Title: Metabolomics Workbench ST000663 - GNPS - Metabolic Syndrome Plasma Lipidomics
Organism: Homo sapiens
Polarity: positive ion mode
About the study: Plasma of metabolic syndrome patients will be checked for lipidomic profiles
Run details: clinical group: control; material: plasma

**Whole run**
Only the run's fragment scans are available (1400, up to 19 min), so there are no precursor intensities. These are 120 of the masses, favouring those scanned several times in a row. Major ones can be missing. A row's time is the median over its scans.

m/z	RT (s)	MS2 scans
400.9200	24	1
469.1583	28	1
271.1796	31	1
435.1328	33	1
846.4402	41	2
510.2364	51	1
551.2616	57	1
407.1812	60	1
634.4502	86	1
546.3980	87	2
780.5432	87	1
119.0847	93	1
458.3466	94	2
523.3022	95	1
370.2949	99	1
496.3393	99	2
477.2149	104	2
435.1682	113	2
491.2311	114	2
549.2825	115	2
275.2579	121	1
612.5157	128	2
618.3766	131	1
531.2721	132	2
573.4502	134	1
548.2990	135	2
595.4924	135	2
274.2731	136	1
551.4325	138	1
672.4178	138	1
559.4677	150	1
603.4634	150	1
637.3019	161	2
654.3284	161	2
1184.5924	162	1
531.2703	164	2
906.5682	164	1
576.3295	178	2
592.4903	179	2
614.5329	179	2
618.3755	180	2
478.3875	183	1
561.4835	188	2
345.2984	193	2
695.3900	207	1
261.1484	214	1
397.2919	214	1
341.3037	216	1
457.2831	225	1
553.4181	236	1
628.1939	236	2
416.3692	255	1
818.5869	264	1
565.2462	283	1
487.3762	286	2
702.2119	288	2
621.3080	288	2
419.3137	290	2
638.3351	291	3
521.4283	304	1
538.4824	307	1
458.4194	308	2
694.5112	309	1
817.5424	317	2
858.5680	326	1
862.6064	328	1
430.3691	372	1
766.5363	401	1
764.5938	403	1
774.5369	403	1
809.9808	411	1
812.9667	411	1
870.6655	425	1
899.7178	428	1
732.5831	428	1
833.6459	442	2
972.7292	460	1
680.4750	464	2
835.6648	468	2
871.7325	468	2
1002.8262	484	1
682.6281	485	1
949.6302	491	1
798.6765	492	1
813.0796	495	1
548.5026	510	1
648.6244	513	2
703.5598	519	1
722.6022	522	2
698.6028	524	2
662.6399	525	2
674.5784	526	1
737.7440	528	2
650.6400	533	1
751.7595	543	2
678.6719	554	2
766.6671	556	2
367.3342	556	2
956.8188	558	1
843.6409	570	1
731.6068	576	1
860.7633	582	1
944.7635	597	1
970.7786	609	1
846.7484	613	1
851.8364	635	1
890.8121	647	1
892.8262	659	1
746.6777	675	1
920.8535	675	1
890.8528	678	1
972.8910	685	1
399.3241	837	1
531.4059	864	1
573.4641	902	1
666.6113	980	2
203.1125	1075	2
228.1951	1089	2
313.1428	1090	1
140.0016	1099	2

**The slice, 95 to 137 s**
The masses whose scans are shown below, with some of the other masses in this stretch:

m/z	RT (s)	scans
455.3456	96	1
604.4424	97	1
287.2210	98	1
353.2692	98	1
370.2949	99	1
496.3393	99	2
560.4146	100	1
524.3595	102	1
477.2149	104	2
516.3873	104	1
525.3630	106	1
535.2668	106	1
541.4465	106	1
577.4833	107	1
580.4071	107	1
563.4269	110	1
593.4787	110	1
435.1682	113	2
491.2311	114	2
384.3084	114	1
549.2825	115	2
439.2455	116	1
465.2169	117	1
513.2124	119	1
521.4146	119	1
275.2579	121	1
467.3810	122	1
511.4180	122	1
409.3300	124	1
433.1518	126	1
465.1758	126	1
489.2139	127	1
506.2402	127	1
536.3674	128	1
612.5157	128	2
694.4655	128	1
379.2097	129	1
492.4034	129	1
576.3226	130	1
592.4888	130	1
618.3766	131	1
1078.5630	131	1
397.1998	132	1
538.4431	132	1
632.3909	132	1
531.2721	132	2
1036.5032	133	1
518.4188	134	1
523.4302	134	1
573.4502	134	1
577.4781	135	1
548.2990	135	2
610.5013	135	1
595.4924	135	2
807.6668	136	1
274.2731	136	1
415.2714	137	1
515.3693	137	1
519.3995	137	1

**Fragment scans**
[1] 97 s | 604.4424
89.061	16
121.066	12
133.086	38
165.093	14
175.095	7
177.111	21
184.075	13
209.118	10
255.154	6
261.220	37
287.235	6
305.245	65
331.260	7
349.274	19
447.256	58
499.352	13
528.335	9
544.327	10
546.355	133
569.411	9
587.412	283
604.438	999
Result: Tentative composition C32H62NO9+. Confidence 0.59.
Fragment ions:
  121.066: C8H9O+
  261.220: C18H29O+
  447.256: C22H39O9+
  587.412: C32H59O9+
  604.438: precursor
Possible structures for C32H58O9 [M+NH4]+ (probability):
  CCCCCCCCCCc1ccc(OCCOCCOCCOCCOCCOCCOCCOCCO)cc1 (in silico), p=0.17
  none of these, p=0.83

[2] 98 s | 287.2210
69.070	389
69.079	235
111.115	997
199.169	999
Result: [M+H]+ of C16H30O4, probably 2,2,4-Trimethyl-1,3-pentadienol diisobutyrate, CC(C)C(=O)OCC(C)(C)C(OC(=O)C(C)C)C(C)C. Confidence 0.78.
Fragment ions:
  69.070: C5H9+
  199.169: C12H23O2+
Possible structures for C16H30O4 [M+H]+ (probability):
  2,2,4-Trimethyl-1,3-pentadienol diisobutyrate, CC(C)C(=O)OCC(C)(C)C(OC(=O)C(C)C)C(C)C, p=0.78
  2,4,4-trimethylpentane-1,3-diyl bis(2-methylpropanoate), CC(C)C(=O)OCC(C)C(OC(=O)C(C)C)C(C)(C)C, p=0.06
  (3-butanoyloxy-2,2,4-trimethylpentyl) butanoate, CCCC(=O)OCC(C)(C)C(OC(=O)CCC)C(C)C, p=0.04
  none of these, p=0.12

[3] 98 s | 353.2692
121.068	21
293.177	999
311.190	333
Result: Tentative composition C21H37O4+. This ion alone may not settle the call. Much of the strong signal is not assigned to this ion.

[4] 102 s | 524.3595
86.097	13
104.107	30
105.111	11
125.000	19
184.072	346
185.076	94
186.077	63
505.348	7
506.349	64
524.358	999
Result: Tentative composition C26H53NO7P+. The selected precursor is its M+2 isotope peak. Confidence 0.81.

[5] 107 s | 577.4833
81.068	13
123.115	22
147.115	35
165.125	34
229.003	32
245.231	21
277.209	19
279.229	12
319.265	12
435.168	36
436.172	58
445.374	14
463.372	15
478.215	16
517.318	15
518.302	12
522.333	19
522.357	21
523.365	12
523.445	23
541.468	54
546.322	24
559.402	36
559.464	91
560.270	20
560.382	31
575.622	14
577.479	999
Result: Tentative composition C36H65O5+. This scan alone may not settle the call.

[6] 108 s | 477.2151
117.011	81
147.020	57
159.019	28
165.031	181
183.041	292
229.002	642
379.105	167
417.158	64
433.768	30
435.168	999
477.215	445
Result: Tentative composition C22H39O7P2+. Confidence 0.74.
Fragment ions:
  147.020: C5H8O3P+
  165.031: C5H10O4P+
  229.002: C5H11O6P2+
  379.105: C15H25O7P2+
  417.158: C19H31O6P2+
  435.168: C19H33O7P2+
  477.215: precursor

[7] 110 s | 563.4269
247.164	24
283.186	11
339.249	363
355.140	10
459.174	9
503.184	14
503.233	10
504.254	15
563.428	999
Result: Tentative composition C32H60NaO6+. This ion alone may not settle the call. Confidence 0.80.
Fragment ions:
  339.249: C18H36NaO4+
  563.428: precursor

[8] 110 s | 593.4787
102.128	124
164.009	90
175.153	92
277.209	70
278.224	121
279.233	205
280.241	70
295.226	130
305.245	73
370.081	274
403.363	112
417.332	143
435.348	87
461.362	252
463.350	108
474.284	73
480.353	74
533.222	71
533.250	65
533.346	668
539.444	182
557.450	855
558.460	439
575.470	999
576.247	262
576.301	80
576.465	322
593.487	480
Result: Tentative composition C36H65O6+. This scan alone may not settle the call.

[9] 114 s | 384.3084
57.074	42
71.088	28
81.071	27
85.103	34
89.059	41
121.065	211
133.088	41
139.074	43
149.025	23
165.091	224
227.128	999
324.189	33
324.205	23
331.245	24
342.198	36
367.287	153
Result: Likely formula C22H38O4 ([M+NH4]+, ion C22H42NO4+). Confidence 0.93.
Fragment ions:
  121.065: C8H9O+
  165.091: C10H13O2+
  227.128: C12H19O4+
  367.287: C22H39O4+
Possible structures for C22H38O4 [M+NH4]+ (probability):
  2-[2-(2-decoxyethoxy)ethoxy]ethoxybenzene, CCCCCCCCCCOCCOCCOCCOc1ccccc1, p=0.11
  none of these, p=0.89

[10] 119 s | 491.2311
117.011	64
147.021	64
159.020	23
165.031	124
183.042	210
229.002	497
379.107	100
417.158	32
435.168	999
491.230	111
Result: Tentative composition C23H41O7P2+. Confidence 0.59.
Fragment ions:
  147.021: C5H8O3P+
  165.031: C5H10O4P+
  229.002: C5H11O6P2+
  379.107: C15H25O7P2+
  435.168: C19H33O7P2+
  491.230: precursor

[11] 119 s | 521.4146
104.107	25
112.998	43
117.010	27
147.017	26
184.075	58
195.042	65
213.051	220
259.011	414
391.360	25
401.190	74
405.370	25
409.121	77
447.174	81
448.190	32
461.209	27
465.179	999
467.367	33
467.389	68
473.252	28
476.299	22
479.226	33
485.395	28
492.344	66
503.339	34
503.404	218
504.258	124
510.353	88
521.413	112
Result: Tentative composition C32H57O5+. Much of the strong signal is not assigned to this ion.

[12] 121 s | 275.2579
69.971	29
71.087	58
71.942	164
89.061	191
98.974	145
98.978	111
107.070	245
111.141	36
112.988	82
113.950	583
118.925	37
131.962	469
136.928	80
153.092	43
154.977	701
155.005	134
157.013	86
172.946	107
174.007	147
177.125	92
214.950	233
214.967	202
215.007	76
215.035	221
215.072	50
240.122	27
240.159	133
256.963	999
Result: Low-mass fragments fit 107.070 C4H11O3+, 71.087 C5H11+. No formula scored well. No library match.

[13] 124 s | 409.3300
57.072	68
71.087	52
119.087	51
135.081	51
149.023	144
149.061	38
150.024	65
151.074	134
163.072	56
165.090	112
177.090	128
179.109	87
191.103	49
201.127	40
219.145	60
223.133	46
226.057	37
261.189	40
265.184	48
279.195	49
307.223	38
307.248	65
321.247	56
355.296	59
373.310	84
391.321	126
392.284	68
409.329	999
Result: Tentative composition C25H45O4+.

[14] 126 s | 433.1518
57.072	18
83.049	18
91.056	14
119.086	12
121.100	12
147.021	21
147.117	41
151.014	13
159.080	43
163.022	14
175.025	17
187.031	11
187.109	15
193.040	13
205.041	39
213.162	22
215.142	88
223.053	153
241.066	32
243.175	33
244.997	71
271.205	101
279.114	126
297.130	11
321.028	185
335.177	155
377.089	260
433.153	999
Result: Mass differences fit H3PO4 to 335.177. Low-mass fragments fit 147.117 C11H15+. Candidate ion formulas, none certain: C24H27NaO4P+, score 0.11. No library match.

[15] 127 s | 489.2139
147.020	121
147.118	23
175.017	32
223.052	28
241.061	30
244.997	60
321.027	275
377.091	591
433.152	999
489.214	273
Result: Tentative composition C23H39O7P2+. This ion alone may not settle the call. Confidence 0.80.
Fragment ions:
  147.020: C5H8O3P+
  244.997: C5H11O7P2+
  321.027: C11H15O7P2+
  377.091: C15H23O7P2+
  433.152: C19H31O7P2+
  489.214: precursor

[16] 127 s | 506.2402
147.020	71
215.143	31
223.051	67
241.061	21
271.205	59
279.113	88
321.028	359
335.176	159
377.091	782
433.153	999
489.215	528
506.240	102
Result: Likely formula C23H38O7P2 ([M+NH4]+, ion C23H42NO7P2+). Confidence 0.81.
Fragment ions:
  147.020: C5H8O3P+
  271.205: C19H27O+
  321.028: C11H15O7P2+
  377.091: C15H23O7P2+
  433.153: C19H31O7P2+
  489.215: C23H39O7P2+
  506.240: precursor
Possible structures for C23H38O7P2 [M+NH4]+ (probability):
  CC(C)(C)c1cc(C(C)(C)C)c(OP2OCC3(CO2)COP(=O)(O)OC3)c(C(C)(C)C)c1 (in silico), p=0.18
  none of these, p=0.82

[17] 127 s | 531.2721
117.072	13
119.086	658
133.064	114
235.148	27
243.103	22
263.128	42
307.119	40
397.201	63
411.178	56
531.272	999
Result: Tentative composition C33H39O6+. This ion alone may not settle the call. Confidence 0.85.
Fragment ions:
  119.086: C9H11+
  133.064: C9H9O+
  235.148: C18H19+
  263.128: C15H19O4+
  307.119: C16H19O6+
  397.201: C24H29O5+
  411.178: C24H27O6+
  531.272: precursor

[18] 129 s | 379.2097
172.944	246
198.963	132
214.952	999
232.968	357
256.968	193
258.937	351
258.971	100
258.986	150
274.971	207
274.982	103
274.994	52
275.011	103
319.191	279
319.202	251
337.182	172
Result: Tentative composition C21H31O6+. This scan alone may not settle the call. Much of the strong signal is not assigned to this ion.

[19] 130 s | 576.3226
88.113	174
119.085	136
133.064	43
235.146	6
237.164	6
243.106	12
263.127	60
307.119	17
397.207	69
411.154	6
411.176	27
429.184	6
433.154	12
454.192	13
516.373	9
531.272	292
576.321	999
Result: Low-mass fragments fit 119.085 C9H11+, 88.113 C5H14N+. No formula scored well. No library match.

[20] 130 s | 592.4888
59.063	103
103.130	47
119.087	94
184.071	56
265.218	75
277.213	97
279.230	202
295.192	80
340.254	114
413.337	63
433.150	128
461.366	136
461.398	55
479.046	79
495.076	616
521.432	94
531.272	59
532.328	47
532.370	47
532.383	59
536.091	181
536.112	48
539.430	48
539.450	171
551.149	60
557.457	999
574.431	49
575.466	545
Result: Mass differences fit NH3 to 575.466, H2O + NH3 to 557.457. No formula scored well. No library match.

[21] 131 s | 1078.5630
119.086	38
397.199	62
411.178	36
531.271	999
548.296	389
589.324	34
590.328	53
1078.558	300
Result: Tentative composition C66H80NO12+. This ion alone may not settle the call. Much of the strong signal is not assigned to this ion.

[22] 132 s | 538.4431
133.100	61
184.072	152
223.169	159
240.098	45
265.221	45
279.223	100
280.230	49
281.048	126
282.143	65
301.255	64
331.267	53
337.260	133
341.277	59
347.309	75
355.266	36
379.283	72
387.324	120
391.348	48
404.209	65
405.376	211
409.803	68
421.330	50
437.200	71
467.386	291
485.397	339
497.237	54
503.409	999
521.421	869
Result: Likely formula C32H56O5 ([M+NH4]+, ion C32H60NO5+). Confidence 0.83.
Fragment ions:
  223.169: C14H23O2+
  337.260: C20H35NO3+•
  379.283: C23H39O4+
  421.330: C26H45O4+
  467.386: C32H51O2+
  485.397: C32H53O3+
  503.409: C32H55O4+
  521.421: C32H57O5+
Possible structures for C32H56O5 [M+NH4]+ (probability):
  CC(CCC(=O)OCCCCCCCCO)C1CCC2C3CC(O)C4CC(O)CCC4(C)C3CCC12C, p=0.06
  CCCCCCCCOC(=O)CCC(C)C1CCC2C3C(O)CC4CC(O)CCC4(C)C3CC(O)C12C, p=0.05
  none of these, p=0.89

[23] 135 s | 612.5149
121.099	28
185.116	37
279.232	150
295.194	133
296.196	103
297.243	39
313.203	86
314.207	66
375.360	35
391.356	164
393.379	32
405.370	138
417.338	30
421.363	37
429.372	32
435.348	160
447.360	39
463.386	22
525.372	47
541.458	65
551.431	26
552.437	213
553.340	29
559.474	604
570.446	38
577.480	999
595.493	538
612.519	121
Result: Likely formula C36H66O6 ([M+NH4]+, ion C36H70NO6+). Confidence 0.84.
Fragment ions:
  279.232: C18H31O2+
  391.356: C26H47O2+
  405.370: C27H49O2+
  541.458: C36H61O3+
  552.437: C33H60O6+•
  559.474: C36H63O4+
  577.480: C36H65O5+
  595.493: C36H67O6+
  612.519: precursor

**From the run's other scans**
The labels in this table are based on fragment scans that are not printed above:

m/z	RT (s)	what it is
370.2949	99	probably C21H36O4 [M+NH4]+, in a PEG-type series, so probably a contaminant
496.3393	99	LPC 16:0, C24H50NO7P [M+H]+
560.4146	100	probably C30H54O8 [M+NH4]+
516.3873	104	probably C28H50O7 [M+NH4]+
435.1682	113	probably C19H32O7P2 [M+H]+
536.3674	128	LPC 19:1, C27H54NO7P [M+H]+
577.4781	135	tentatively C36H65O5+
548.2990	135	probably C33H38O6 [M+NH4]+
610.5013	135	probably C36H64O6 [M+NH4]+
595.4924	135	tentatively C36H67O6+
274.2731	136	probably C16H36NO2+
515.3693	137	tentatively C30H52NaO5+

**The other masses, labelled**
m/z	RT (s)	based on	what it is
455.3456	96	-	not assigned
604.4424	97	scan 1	tentatively C32H62NO9+
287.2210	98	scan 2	likely 2,2,4-Trimethyl-1,3-pentadienol diisobutyrate, C16H30O4 [M+H]+, usually a lab contaminant
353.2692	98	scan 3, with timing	probably [M+H]+ of the molecule that gives 370.2949 (C21H36O4), in a PEG-type series, so probably a contaminant
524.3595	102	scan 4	perhaps an isotope peak of C26H53NO7P+
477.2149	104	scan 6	tentatively C22H39O7P2+
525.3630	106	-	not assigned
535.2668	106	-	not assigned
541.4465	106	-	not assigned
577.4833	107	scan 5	tentatively C36H65O5+
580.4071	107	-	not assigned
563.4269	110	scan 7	tentatively C32H60NaO6+
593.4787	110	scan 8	tentatively C36H65O6+
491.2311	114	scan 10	tentatively C23H41O7P2+
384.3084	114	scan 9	probably C22H38O4 [M+NH4]+
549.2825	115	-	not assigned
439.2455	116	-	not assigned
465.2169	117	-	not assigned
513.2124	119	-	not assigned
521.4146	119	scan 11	tentatively C32H57O5+ (the spectrum may be mixed)
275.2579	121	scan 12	not assigned
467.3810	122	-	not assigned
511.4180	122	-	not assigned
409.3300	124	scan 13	tentatively C25H45O4+
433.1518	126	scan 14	not assigned
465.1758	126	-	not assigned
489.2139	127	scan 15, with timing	probably [M+H]+ of the molecule that gives 506.2402 (C23H38O7P2)
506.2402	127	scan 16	probably C23H38O7P2 [M+NH4]+
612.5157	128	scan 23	probably C36H66O6 [M+NH4]+
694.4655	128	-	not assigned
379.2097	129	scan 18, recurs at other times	tentatively C21H31O6+ (the spectrum may be mixed) (perhaps background, or a peak's tail)
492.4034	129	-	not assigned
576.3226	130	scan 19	not assigned
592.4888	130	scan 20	not assigned
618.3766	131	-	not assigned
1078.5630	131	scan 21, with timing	probably [2M+NH4]+ of the molecule that gives 548.2990 (C33H38O6)
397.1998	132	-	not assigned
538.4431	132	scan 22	probably C32H56O5 [M+NH4]+
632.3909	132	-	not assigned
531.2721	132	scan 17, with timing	probably [M+H]+ of the molecule that gives 548.2990 (C33H38O6)
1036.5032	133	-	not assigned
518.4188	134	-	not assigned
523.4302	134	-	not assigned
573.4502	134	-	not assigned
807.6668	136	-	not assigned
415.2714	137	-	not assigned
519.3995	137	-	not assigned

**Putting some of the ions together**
- At 99 s, 2 masses probably come from one molecule, C21H36O4, in a PEG-type series, so probably a contaminant: 370.2949 [M+NH4]+ and 353.2692 [M+H]+.
- At 127 s, 2 masses probably come from one molecule, C23H38O7P2: 506.2402 [M+NH4]+ and 489.2139 [M+H]+.
- At 135 s, 3 masses probably come from one molecule, C33H38O6: 548.2990 [M+NH4]+, 531.2721 [M+H]+ and 1078.5630 [2M+NH4]+.